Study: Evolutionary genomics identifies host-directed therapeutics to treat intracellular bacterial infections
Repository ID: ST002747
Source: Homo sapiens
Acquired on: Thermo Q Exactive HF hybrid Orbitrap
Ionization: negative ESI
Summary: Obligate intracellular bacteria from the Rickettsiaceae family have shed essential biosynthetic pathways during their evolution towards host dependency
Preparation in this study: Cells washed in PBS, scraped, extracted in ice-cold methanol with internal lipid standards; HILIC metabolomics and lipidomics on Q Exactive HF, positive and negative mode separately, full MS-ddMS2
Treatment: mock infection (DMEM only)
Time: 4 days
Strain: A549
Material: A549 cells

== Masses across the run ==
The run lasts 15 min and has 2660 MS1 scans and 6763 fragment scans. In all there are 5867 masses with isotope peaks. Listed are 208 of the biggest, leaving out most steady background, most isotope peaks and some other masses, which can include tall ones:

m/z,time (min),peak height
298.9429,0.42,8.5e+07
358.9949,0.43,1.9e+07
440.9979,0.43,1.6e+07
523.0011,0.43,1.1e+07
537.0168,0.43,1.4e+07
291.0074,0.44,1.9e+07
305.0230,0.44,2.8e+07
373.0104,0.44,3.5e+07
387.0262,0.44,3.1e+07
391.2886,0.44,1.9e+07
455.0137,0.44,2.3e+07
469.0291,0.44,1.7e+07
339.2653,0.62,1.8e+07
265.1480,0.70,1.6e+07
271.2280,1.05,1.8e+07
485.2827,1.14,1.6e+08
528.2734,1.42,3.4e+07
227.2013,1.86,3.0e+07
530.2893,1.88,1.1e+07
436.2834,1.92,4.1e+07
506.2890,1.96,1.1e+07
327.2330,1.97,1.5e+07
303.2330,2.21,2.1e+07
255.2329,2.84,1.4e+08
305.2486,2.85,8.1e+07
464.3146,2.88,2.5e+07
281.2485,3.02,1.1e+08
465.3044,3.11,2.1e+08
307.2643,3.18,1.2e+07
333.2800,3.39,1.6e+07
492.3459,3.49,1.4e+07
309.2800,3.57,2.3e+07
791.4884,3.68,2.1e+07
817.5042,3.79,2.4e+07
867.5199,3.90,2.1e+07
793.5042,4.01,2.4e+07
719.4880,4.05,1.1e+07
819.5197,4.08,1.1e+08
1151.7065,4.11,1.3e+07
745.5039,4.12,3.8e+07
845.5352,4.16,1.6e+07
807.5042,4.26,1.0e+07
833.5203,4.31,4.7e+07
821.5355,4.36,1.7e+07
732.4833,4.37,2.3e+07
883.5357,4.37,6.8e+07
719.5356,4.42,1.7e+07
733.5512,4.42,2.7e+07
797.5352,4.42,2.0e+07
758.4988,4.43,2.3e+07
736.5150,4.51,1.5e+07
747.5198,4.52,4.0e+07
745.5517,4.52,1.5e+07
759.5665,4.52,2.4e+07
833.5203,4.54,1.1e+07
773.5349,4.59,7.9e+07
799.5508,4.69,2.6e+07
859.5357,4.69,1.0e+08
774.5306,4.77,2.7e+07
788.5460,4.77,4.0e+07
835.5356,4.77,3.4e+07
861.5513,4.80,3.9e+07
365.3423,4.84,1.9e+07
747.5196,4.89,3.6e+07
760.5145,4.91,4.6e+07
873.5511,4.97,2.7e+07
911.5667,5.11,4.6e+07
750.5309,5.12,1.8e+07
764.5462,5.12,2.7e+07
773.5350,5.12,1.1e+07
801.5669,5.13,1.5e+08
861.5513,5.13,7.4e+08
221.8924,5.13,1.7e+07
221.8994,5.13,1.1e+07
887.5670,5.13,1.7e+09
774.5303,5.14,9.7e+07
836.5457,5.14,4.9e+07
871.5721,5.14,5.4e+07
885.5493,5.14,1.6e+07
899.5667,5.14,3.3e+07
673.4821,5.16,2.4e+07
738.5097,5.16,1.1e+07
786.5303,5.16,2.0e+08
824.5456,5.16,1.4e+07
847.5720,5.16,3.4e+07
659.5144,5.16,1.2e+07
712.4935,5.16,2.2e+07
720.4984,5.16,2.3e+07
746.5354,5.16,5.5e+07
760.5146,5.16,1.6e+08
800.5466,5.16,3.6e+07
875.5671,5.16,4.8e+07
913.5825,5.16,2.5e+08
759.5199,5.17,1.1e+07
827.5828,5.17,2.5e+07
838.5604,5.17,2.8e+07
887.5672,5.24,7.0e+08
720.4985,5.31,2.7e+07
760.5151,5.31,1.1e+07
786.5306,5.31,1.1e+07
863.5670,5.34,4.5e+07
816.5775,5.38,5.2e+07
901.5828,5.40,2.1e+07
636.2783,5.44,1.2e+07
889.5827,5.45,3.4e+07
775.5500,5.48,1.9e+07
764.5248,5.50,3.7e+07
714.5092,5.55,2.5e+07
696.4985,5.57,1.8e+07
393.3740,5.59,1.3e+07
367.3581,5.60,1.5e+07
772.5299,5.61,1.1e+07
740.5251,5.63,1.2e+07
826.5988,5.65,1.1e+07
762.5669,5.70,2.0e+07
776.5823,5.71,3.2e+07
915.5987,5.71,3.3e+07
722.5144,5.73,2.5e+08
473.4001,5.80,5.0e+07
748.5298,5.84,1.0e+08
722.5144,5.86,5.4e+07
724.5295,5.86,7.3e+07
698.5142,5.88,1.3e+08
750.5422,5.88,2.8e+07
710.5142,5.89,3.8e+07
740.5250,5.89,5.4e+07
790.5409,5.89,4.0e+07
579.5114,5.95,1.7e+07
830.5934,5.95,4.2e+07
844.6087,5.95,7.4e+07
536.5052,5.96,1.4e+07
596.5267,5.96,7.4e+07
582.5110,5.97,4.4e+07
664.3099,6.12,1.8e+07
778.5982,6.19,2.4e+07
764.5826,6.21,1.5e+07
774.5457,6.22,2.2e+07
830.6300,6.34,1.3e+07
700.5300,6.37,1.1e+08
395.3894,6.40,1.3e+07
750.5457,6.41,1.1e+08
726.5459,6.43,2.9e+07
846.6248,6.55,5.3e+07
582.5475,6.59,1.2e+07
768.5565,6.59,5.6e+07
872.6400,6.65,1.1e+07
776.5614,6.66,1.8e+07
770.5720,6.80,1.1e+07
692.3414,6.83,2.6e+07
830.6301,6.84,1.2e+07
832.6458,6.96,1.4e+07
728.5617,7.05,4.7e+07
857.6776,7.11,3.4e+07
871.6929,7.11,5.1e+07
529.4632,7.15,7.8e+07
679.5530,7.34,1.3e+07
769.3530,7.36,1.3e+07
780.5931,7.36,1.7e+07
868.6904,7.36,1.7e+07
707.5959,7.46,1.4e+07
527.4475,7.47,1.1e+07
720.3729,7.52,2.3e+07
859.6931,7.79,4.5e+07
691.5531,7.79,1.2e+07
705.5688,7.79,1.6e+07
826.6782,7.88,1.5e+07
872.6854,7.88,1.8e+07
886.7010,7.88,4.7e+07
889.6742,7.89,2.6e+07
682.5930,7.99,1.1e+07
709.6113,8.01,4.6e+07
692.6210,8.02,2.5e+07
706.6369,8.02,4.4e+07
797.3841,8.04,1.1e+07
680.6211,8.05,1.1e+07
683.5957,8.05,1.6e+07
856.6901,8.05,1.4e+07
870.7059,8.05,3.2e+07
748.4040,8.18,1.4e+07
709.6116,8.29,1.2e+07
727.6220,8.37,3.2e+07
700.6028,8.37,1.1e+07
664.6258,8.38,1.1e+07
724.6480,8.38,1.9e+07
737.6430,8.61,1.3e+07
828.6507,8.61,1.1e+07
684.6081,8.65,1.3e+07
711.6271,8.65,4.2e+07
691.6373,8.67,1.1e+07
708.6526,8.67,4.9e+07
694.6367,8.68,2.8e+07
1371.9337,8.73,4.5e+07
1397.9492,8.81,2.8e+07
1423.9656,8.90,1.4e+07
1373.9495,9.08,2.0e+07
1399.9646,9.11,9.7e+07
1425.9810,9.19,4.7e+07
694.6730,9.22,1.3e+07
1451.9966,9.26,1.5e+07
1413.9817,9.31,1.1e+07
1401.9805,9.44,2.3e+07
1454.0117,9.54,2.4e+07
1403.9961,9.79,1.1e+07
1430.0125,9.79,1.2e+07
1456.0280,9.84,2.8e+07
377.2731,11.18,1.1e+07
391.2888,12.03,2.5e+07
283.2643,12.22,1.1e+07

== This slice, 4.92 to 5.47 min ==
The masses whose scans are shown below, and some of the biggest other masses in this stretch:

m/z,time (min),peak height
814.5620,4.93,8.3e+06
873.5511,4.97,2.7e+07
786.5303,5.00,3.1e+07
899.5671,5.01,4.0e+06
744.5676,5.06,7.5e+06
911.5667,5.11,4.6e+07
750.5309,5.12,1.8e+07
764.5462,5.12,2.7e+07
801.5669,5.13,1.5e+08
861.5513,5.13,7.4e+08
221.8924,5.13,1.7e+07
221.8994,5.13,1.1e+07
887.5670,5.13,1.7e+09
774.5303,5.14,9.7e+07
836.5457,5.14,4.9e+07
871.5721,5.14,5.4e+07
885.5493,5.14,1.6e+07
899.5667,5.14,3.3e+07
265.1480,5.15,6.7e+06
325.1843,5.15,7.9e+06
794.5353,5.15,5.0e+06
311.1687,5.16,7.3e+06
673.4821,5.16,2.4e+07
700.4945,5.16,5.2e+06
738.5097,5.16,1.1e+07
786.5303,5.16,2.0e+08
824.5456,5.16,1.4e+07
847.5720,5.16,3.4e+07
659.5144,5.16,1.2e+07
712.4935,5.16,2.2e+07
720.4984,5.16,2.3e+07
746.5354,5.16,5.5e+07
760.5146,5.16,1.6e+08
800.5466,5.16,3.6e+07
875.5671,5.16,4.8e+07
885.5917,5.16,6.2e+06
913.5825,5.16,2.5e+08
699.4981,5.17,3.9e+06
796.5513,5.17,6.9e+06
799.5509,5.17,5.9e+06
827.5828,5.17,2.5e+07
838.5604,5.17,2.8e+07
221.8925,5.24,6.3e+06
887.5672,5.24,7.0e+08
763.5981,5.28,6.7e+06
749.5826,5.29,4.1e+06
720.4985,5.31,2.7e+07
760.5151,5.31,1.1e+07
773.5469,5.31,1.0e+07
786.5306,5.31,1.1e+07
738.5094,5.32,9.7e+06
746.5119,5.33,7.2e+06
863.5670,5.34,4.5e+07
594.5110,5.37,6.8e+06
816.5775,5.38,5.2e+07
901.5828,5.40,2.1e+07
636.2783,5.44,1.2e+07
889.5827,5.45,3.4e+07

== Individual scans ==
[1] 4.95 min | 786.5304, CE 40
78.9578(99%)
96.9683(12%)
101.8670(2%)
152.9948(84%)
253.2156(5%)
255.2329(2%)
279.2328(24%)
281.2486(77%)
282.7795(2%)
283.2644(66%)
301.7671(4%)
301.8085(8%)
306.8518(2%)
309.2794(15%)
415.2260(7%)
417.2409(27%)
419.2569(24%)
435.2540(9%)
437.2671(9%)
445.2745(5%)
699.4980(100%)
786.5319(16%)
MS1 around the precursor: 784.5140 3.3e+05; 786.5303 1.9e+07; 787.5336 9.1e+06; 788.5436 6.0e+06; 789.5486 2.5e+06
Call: Level 3: PS 18:1_18:1 | C42H78NO10P | [M-H]-.
Peaks: m/z 152.9948 C3H6O5P- | m/z 279.2328 C18H31O2- | m/z 281.2486 C18H33O2- | m/z 283.2644 C18H35O2- | m/z 309.2794 C20H37O2- | m/z 415.2260 C21H36O6P- | m/z 417.2409 C21H38O6P- | m/z 419.2569 C21H40O6P- | m/z 437.2671 C21H42O7P- | m/z 699.4980 C39H72O8P- loss of C3H5NO2 | m/z 786.5319 C42H77NO10P- (precursor)

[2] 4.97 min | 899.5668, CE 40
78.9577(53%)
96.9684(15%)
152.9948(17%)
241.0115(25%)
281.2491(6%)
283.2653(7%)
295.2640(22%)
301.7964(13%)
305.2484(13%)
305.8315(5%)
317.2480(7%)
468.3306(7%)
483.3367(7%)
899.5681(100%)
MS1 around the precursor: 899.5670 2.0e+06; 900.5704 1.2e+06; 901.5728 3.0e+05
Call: Fragments are those of a phosphatidylinositol. Mass fits PI 39:4, C48H85O13P, as [M-H]-.
Peaks: m/z 152.9948 C3H6O5P- | m/z 241.0115 C6H10O8P- | m/z 281.2491 C18H33O2- | m/z 295.2640 C19H35O2- | m/z 305.2484 C20H33O2- | m/z 317.2480 C21H33O2- | m/z 899.5681 C48H84O13P- (precursor)

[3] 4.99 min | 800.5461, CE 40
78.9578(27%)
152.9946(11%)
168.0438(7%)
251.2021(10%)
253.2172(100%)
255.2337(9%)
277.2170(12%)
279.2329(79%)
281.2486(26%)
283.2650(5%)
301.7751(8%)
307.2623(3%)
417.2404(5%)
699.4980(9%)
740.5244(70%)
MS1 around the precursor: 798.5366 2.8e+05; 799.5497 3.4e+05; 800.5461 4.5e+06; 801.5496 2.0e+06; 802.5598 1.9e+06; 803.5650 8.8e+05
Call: PC 16:1_18:2, C42H78NO8P, [M+HCOO]-; phosphatidylcholine by its class-specific fragments.
Peaks: m/z 168.0438 C4H11NO4P- | m/z 251.2021 C16H27O2- | m/z 253.2172 C16H29O2- | m/z 255.2337 C16H31O2- | m/z 277.2170 C18H29O2- | m/z 279.2329 C18H31O2- | m/z 281.2486 C18H33O2- | m/z 283.2650 C18H35O2- | m/z 417.2404 C21H38O6P- | m/z 699.4980 C39H72O8P- | m/z 740.5244 C41H75NO8P- loss of C2H4O2

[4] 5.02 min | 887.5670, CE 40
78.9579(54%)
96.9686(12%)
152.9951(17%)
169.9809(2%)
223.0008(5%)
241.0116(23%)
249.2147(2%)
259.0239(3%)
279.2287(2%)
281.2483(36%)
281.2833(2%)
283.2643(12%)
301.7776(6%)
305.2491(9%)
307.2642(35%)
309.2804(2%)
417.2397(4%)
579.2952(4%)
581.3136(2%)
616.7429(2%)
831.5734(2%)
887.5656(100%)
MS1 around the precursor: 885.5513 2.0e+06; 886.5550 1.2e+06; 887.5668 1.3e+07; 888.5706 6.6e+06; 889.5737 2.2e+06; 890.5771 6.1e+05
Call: [M-H]- of PI 18:1_20:2, C47H85O13P (rule-based lipid annotation).
Peaks: m/z 96.9686 H2O4P- | m/z 152.9951 C3H6O5P- | m/z 223.0008 C6H8O7P- | m/z 241.0116 C6H10O8P- | m/z 259.0239 C13H7O6- | m/z 281.2483 C18H33O2- | m/z 283.2643 C18H35O2- | m/z 305.2491 C20H33O2- | m/z 307.2642 C20H35O2- | m/z 309.2804 C20H37O2- | m/z 417.2397 C21H38O6P- | m/z 579.2952 C27H48O11P- | m/z 887.5656 C47H84O13P- (precursor)

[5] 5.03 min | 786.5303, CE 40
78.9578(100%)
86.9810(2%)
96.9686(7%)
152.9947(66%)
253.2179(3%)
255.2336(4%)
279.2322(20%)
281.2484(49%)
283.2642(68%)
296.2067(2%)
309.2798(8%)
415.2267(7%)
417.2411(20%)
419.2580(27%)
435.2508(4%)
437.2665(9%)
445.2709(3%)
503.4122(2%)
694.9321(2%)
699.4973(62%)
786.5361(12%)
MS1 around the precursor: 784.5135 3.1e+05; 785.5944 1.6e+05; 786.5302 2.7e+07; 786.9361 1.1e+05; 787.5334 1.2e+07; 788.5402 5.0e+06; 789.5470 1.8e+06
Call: Fragments are those of a phosphatidylserine. Mass fits PS 36:2, C42H78NO10P, as [M-H]-.
Peaks: m/z 96.9686 H2O4P- | m/z 152.9947 C3H6O5P- | m/z 279.2322 C18H31O2- | m/z 281.2484 C18H33O2- | m/z 283.2642 C18H35O2- | m/z 309.2798 C20H37O2- | m/z 415.2267 C28H31O3- | m/z 417.2411 C21H38O6P- | m/z 419.2580 C28H35O3- | m/z 435.2508 C21H40O7P- | m/z 437.2665 C21H42O7P- | m/z 699.4973 C39H72O8P- loss of C3H5NO2 | m/z 786.5361 C42H77NO10P- (precursor)

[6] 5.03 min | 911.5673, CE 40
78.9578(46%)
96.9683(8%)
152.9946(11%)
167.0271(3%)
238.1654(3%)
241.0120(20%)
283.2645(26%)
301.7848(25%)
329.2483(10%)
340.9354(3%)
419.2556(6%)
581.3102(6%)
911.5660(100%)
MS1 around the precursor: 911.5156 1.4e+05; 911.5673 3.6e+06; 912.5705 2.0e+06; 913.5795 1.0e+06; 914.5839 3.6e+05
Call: Fragments are those of a phosphatidylinositol. Mass fits PI 18:0_22:5, C49H85O13P, as [M-H]-. Chain lengths come from the fragments; sn-positions and double-bond positions are open.
Peaks: m/z 241.0120 C6H10O8P- | m/z 283.2645 C18H35O2- | m/z 329.2483 C22H33O2- | m/z 419.2556 C21H40O6P- | m/z 581.3102 C27H50O11P- | m/z 911.5660 C49H84O13P- (precursor)

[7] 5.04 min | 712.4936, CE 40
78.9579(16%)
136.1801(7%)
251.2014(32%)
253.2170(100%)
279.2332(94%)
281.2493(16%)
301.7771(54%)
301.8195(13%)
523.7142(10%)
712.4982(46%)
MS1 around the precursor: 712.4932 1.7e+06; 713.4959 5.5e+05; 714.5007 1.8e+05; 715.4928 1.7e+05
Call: Likely formula C39H72NO8P ([M-H]-, ion C39H71NO8P-).
Peaks: m/z 251.2014 C16H27O2- | m/z 253.2170 C16H29O2- | m/z 279.2332 C18H31O2- | m/z 281.2493 C18H33O2- | m/z 712.4982 C39H71NO8P- (precursor)

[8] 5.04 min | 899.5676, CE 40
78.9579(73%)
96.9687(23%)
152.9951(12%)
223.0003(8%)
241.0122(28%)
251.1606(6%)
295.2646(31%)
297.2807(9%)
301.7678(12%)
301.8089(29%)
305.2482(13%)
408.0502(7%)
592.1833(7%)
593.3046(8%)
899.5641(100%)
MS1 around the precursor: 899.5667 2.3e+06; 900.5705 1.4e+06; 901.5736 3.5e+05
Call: [M-H]- of PI 19:1_20:3, C48H85O13P (rule-based lipid annotation).
Peaks: m/z 96.9687 H2O4P- | m/z 152.9951 C3H6O5P- | m/z 223.0003 C6H8O7P- | m/z 241.0122 C6H10O8P- | m/z 295.2646 C19H35O2- | m/z 305.2482 C20H33O2- | m/z 899.5641 C48H84O13P- (precursor)

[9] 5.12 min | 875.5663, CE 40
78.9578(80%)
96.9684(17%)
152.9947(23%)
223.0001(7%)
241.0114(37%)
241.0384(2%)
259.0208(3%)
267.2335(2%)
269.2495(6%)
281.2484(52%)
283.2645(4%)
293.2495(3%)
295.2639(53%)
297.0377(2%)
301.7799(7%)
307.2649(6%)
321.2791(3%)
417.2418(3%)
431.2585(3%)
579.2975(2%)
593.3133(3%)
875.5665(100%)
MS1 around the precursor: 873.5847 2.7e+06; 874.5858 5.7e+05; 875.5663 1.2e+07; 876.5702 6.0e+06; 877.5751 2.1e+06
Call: Lipid: PI 18:1_19:1 (C46H85O13P, [M-H]-). Double-bond positions are not determined.
Peaks: m/z 152.9947 C3H6O5P- | m/z 241.0114 C6H10O8P- | m/z 281.2484 C18H33O2- | m/z 283.2645 C18H35O2- | m/z 295.2639 C19H35O2- | m/z 307.2649 C20H35O2- | m/z 431.2585 C29H35O3- | m/z 875.5665 C46H84O13P- (precursor)

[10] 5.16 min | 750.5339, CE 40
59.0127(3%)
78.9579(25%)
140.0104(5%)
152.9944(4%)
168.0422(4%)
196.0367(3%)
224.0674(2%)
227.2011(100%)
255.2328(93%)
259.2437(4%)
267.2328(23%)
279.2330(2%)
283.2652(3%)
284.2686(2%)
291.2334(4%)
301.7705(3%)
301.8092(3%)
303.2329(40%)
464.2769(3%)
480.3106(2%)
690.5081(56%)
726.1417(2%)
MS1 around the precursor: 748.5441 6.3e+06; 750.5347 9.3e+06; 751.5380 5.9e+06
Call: Likely formula C38H76NO8P ([M+HCOO]-, ion C39H77NO10P-).
Peaks: m/z 227.2011 C14H27O2- | m/z 255.2328 C16H31O2- | m/z 267.2328 C17H31O2- | m/z 303.2329 C20H31O2- | m/z 690.5081 C37H73NO8P- loss of C2H4O2

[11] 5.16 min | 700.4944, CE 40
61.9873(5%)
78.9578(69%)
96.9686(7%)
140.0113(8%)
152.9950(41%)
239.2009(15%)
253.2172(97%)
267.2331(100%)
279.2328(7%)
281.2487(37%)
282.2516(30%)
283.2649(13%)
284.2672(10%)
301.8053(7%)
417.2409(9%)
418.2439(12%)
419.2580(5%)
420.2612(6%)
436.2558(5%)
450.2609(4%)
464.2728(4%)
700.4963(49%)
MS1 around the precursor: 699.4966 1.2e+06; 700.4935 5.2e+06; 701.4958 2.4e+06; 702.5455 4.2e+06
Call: The fragments point to phosphatidylethanolamine: PE 16:1_17:1, C38H72NO8P, [M-H]-.
Peaks: m/z 96.9686 H2O4P- | m/z 140.0113 C2H7NO4P- | m/z 152.9950 C3H6O5P- | m/z 239.2009 C15H27O2- | m/z 253.2172 C16H29O2- | m/z 267.2331 C17H31O2- | m/z 279.2328 C18H31O2- | m/z 281.2487 C18H33O2- | m/z 283.2649 C18H35O2- | m/z 417.2409 C21H38O6P- | m/z 450.2609 C21H41NO7P- | m/z 700.4963 C38H71NO8P- (precursor)

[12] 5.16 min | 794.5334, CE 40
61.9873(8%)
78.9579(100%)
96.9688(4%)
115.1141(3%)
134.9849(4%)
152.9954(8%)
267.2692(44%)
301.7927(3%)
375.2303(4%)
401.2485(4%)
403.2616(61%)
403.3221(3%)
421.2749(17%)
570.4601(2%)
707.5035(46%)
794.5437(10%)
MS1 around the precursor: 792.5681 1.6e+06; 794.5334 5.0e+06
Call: Ion formula C44H77NO9P-; adduct and structure open.

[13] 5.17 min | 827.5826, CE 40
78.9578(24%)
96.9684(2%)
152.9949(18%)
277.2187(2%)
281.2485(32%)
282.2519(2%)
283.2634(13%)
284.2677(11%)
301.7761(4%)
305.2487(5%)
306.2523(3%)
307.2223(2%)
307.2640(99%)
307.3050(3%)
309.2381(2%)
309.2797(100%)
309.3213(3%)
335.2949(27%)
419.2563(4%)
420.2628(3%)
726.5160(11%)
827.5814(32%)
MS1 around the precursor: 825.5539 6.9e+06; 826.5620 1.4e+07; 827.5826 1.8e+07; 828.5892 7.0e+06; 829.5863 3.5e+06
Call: Fragments are those of a phosphatidylglycerol (or its isomer BMP). Mass fits PG 20:1_20:2, C46H85O10P, as [M-H]-.
Peaks: m/z 152.9949 C3H6O5P- | m/z 281.2485 C18H33O2- | m/z 283.2634 C18H35O2- | m/z 305.2487 C20H33O2- | m/z 307.2640 C20H35O2- | m/z 309.2797 C20H37O2- | m/z 335.2949 C22H39O2- | m/z 419.2563 C21H40O6P- | m/z 827.5814 C46H84O10P- (precursor)

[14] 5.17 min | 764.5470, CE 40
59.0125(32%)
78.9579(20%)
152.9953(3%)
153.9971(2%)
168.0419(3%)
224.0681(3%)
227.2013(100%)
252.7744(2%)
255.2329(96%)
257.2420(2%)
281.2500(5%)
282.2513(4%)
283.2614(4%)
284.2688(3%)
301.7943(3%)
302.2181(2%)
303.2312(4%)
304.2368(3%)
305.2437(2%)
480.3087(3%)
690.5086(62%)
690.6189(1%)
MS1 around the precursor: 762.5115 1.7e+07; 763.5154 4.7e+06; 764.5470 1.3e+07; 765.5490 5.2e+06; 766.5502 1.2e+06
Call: Elutes with scan 10, and together they fit one molecule, C38H76NO8P, as [M+HCOO]- there and [M+CH3COO]- here. The fragments point to phosphatidylcholine: PC 14:0_16:0, C38H76NO8P, [M+CH3COO]-.
Peaks: m/z 227.2013 C14H27O2- | m/z 255.2329 C16H31O2- | m/z 690.5086 C37H73NO8P- loss of C3H6O2

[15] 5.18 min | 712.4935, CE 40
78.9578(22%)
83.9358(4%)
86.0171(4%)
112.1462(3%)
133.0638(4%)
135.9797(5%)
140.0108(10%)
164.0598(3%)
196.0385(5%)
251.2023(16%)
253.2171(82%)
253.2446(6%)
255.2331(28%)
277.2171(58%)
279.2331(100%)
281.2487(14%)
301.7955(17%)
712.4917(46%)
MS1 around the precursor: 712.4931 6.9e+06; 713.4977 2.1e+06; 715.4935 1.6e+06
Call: PE 34:3, C39H72NO8P, [M-H]-; phosphatidylethanolamine by its class-specific fragments.
Peaks: m/z 135.9797 C2H3NO4P- | m/z 140.0108 C2H7NO4P- | m/z 196.0385 C5H11NO5P- | m/z 251.2023 C16H27O2- | m/z 253.2171 C16H29O2- | m/z 255.2331 C16H31O2- | m/z 277.2171 C18H29O2- | m/z 279.2331 C18H31O2- | m/z 281.2487 C18H33O2- | m/z 712.4917 C39H71NO8P- (precursor)

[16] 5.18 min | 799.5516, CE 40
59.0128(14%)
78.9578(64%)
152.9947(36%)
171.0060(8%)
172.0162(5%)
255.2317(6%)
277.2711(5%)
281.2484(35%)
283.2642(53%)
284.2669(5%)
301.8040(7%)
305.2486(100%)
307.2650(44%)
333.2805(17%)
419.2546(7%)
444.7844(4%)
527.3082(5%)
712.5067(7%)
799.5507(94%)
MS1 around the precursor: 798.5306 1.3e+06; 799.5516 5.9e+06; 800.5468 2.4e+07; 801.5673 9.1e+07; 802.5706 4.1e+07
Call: Fragments are those of a phosphatidylglycerol (or its isomer BMP). Mass fits PG 38:3, C44H81O10P, as [M-H]-.
Peaks: m/z 152.9947 C3H6O5P- | m/z 171.0060 C3H8O6P- | m/z 281.2484 C18H33O2- | m/z 283.2642 C18H35O2- | m/z 305.2486 C20H33O2- | m/z 333.2805 C22H37O2- | m/z 799.5507 C44H80O10P- (precursor)

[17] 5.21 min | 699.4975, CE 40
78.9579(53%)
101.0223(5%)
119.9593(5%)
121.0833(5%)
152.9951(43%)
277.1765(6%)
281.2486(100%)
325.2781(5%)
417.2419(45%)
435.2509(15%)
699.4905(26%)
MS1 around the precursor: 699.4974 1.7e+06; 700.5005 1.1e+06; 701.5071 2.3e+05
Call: Fragments are those of a phosphatidic acid. Mass fits PA 18:1_18:1, C39H73O8P, as [M-H]-. Double-bond positions are not determined.
Peaks: m/z 152.9951 C3H6O5P- | m/z 281.2486 C18H33O2- | m/z 417.2419 C21H38O6P- | m/z 435.2509 C21H40O7P- | m/z 699.4905 C39H72O8P- (precursor)

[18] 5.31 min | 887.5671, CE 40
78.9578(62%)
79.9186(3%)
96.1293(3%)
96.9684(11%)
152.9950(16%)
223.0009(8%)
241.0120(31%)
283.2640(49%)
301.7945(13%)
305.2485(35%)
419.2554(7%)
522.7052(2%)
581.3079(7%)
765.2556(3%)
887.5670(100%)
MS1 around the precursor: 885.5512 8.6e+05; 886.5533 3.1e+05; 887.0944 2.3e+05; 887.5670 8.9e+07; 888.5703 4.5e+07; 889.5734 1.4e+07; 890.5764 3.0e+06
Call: Fragments are those of a phosphatidylinositol. Mass fits PI 18:0_20:3, C47H85O13P, as [M-H]-. Chain lengths come from the fragments; sn-positions and double-bond positions are open.
Peaks: m/z 152.9950 C3H6O5P- | m/z 223.0009 C6H8O7P- | m/z 241.0120 C6H10O8P- | m/z 283.2640 C18H35O2- | m/z 305.2485 C20H33O2- | m/z 419.2554 C21H40O6P- | m/z 581.3079 C27H50O11P- | m/z 887.5670 C47H84O13P- (precursor)

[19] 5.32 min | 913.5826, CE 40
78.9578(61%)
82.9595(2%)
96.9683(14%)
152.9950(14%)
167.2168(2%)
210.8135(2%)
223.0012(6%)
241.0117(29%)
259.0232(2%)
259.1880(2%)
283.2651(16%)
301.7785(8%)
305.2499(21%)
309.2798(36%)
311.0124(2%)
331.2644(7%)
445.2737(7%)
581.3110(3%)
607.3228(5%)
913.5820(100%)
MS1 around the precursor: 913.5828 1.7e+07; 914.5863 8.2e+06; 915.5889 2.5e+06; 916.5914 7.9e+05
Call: [M-H]- of PI 40:4, C49H87O13P (rule-based lipid annotation).
Peaks: m/z 152.9950 C3H6O5P- | m/z 223.0012 C6H8O7P- | m/z 241.0117 C6H10O8P- | m/z 309.2798 C20H37O2- | m/z 331.2644 C22H35O2- | m/z 445.2737 C30H37O3- | m/z 913.5820 C49H86O13P- (precursor)

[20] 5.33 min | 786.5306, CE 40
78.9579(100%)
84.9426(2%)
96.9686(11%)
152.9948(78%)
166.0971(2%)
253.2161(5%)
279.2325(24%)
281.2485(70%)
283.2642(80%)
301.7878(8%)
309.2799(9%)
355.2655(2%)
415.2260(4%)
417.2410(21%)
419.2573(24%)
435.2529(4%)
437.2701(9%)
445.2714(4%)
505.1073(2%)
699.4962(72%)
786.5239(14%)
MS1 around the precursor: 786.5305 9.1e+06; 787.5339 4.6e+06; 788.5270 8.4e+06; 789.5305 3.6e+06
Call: phosphatidylserine; PS 36:2; C42H78NO10P; [M-H]-.
Peaks: m/z 96.9686 H2O4P- | m/z 152.9948 C3H6O5P- | m/z 253.2161 C16H29O2- | m/z 279.2325 C18H31O2- | m/z 281.2485 C18H33O2- | m/z 283.2642 C18H35O2- | m/z 309.2799 C20H37O2- | m/z 415.2260 C21H36O6P- | m/z 417.2410 C21H38O6P- | m/z 419.2573 C21H40O6P- | m/z 699.4962 C39H72O8P- loss of C3H5NO2 | m/z 786.5239 C42H77NO10P- (precursor)

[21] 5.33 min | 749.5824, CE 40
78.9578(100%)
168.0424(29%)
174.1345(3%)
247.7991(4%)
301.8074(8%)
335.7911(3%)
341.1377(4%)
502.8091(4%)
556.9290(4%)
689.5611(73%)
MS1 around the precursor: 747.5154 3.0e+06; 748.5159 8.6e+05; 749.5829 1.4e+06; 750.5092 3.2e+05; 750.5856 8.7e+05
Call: Lipid: SM 34:0;O2 (C39H81N2O6P, [M+HCOO]-). Sum composition; the individual chains are not resolved.
Peaks: m/z 168.0424 C4H11NO4P- | m/z 689.5611 C38H78N2O6P- loss of C2H4O2

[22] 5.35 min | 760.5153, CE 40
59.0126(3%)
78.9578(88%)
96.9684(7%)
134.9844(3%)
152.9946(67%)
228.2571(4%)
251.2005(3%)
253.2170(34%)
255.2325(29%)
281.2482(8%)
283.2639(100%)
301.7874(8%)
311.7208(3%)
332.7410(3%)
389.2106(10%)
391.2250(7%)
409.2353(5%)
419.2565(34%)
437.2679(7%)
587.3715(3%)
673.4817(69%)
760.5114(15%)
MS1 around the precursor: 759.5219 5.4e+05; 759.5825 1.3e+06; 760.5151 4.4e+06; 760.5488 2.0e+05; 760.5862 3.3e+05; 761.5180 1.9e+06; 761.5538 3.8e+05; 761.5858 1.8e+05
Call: The fragments point to phosphatidylserine: PS 16:1_18:0, C40H76NO10P, [M-H]-.
Peaks: m/z 253.2170 C16H29O2- | m/z 255.2325 C16H31O2- | m/z 281.2482 C18H33O2- | m/z 283.2639 C18H35O2- | m/z 391.2250 C19H36O6P- | m/z 409.2353 C19H38O7P- | m/z 419.2565 C21H40O6P- | m/z 437.2679 C21H42O7P- | m/z 673.4817 C37H70O8P- loss of C3H5NO2 | m/z 760.5114 C40H75NO10P- (precursor)

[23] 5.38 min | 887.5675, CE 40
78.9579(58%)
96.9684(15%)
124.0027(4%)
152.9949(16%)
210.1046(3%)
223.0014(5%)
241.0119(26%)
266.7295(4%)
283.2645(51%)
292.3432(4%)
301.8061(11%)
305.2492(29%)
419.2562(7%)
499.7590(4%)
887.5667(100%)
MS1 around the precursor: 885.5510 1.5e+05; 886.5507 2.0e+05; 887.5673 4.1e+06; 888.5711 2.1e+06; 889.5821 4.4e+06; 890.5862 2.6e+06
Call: Fragments are those of a phosphatidylinositol. Mass fits PI 18:0_20:3, C47H85O13P, as [M-H]-.
Peaks: m/z 152.9949 C3H6O5P- | m/z 223.0014 C6H8O7P- | m/z 241.0119 C6H10O8P- | m/z 283.2645 C18H35O2- | m/z 305.2492 C20H33O2- | m/z 419.2562 C21H40O6P- | m/z 887.5667 C47H84O13P- (precursor)

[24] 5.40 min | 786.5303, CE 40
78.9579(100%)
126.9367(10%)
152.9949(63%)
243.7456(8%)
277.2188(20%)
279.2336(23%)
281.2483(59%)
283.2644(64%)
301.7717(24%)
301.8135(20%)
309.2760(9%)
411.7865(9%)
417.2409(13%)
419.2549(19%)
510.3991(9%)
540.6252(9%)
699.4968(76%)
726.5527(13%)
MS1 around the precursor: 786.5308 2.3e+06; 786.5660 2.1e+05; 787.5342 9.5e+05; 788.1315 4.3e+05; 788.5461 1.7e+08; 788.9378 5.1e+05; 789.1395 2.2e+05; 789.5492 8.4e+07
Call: [M-H]- of PS 36:2, C42H78NO10P (rule-based lipid annotation).
Peaks: m/z 152.9949 C3H6O5P- | m/z 279.2336 C18H31O2- | m/z 281.2483 C18H33O2- | m/z 283.2644 C18H35O2- | m/z 417.2409 C21H38O6P- | m/z 699.4968 C39H72O8P- loss of C3H5NO2

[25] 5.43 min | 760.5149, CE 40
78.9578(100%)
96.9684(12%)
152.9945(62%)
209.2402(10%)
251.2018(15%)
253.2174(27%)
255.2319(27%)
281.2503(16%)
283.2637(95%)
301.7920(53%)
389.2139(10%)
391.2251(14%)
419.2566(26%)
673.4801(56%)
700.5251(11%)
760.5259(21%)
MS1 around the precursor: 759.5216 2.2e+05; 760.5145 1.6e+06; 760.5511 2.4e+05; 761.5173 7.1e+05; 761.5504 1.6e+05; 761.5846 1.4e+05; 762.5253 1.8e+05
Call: phosphatidylserine; PS 16:1_18:0; C40H76NO10P; [M-H]-.
Peaks: m/z 251.2018 C16H27O2- | m/z 253.2174 C16H29O2- | m/z 255.2319 C16H31O2- | m/z 283.2637 C18H35O2- | m/z 391.2251 C19H36O6P- | m/z 419.2566 C21H40O6P- | m/z 673.4801 C37H70O8P- loss of C3H5NO2

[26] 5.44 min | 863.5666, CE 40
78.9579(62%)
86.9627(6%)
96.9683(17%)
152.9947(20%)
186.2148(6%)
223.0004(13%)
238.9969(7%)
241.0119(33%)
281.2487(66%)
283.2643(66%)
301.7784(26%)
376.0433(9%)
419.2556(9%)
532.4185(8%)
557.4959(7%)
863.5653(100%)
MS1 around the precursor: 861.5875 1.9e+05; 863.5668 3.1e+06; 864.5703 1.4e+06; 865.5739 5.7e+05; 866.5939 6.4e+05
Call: Fragments are those of a phosphatidylinositol. Mass fits PI 18:0_18:1, C45H85O13P, as [M-H]-.
Peaks: m/z 152.9947 C3H6O5P- | m/z 223.0004 C6H8O7P- | m/z 238.9969 C6H8O8P- | m/z 241.0119 C6H10O8P- | m/z 281.2487 C18H33O2- | m/z 283.2643 C18H35O2- | m/z 419.2556 C21H40O6P- | m/z 863.5653 C45H84O13P- (precursor)

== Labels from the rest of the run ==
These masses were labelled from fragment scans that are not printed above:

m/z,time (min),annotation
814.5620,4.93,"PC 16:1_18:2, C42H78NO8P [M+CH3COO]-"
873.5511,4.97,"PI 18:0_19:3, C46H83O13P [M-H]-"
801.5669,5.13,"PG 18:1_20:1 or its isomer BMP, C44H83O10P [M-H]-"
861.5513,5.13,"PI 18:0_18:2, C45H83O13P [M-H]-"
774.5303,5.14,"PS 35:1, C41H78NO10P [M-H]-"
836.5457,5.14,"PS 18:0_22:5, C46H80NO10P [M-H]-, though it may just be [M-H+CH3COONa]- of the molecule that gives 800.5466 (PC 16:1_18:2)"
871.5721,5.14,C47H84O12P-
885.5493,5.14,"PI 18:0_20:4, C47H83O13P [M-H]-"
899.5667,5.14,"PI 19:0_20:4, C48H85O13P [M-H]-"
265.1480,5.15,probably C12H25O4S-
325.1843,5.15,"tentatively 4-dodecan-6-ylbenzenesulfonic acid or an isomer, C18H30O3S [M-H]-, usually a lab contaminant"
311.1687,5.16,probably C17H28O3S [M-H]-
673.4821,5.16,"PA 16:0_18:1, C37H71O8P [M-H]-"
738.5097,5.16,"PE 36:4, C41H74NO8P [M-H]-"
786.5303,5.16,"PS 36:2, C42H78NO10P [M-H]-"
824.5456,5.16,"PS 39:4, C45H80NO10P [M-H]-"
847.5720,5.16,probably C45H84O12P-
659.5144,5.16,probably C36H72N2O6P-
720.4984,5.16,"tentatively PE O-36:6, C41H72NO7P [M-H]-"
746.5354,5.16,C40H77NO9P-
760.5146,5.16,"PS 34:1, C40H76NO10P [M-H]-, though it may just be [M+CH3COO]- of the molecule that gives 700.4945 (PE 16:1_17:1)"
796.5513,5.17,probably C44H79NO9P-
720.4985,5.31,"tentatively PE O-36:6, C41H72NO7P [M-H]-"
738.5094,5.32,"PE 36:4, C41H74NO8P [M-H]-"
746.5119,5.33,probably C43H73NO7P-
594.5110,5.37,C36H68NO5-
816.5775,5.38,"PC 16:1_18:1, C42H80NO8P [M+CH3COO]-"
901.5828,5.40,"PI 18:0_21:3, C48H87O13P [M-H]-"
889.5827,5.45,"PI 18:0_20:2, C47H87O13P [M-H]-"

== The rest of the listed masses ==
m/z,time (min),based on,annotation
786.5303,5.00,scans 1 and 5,"PS 18:1_18:1, C42H78NO10P [M-H]-"
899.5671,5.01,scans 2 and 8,"PI 39:4, C48H85O13P [M-H]-"
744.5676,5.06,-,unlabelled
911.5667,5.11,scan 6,"PI 18:0_22:5, C49H85O13P [M-H]-"
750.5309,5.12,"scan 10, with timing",probably [M+HCOO]- of the molecule that gives 764.5462 (PC 14:0_16:0)
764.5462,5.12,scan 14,"PC 14:0_16:0, C38H76NO8P [M+CH3COO]-"
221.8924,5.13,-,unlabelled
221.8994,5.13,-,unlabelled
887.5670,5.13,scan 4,"PI 18:1_20:2, C47H85O13P [M-H]-"
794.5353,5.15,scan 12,probably C44H77NO9P-
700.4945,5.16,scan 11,"PE 16:1_17:1, C38H72NO8P [M-H]-"
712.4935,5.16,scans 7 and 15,"PE 34:3, C39H72NO8P [M-H]-"
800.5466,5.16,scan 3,"PC 16:1_18:2, C42H78NO8P [M+HCOO]-"
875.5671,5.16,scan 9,"PI 18:1_19:1, C46H85O13P [M-H]-"
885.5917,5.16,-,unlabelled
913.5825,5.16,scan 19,"PI 40:4, C49H87O13P [M-H]-"
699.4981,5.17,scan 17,"PA 18:1_18:1, C39H73O8P [M-H]-"
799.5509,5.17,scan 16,"PG 38:3 or its isomer BMP, C44H81O10P [M-H]-"
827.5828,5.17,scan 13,"PG 20:1_20:2 or its isomer BMP, C46H85O10P [M-H]-"
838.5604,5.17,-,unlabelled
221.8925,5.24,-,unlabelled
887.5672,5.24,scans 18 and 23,"PI 18:0_20:3, C47H85O13P [M-H]-"
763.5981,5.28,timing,probably [M+CH3COO]- of the molecule that gives 749.5826 (SM 34:0;O2)
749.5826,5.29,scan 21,"SM 34:0;O2, C39H81N2O6P [M+HCOO]-"
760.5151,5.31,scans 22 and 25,"PS 16:1_18:0, C40H76NO10P [M-H]-"
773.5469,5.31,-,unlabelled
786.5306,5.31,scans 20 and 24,"PS 36:2, C42H78NO10P [M-H]-"
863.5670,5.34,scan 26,"PI 18:0_18:1, C45H85O13P [M-H]-"
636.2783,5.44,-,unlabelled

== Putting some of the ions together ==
- At 5.12 min, 2 masses probably come from one molecule, PC 14:0_16:0 (C38H76NO8P): 764.5462 [M+CH3COO]- and 750.5309 [M+HCOO]-.
- At 5.29 min, 2 masses probably come from one molecule, SM 34:0;O2 (C39H81N2O6P): 749.5826 [M+HCOO]- and 763.5981 [M+CH3COO]-.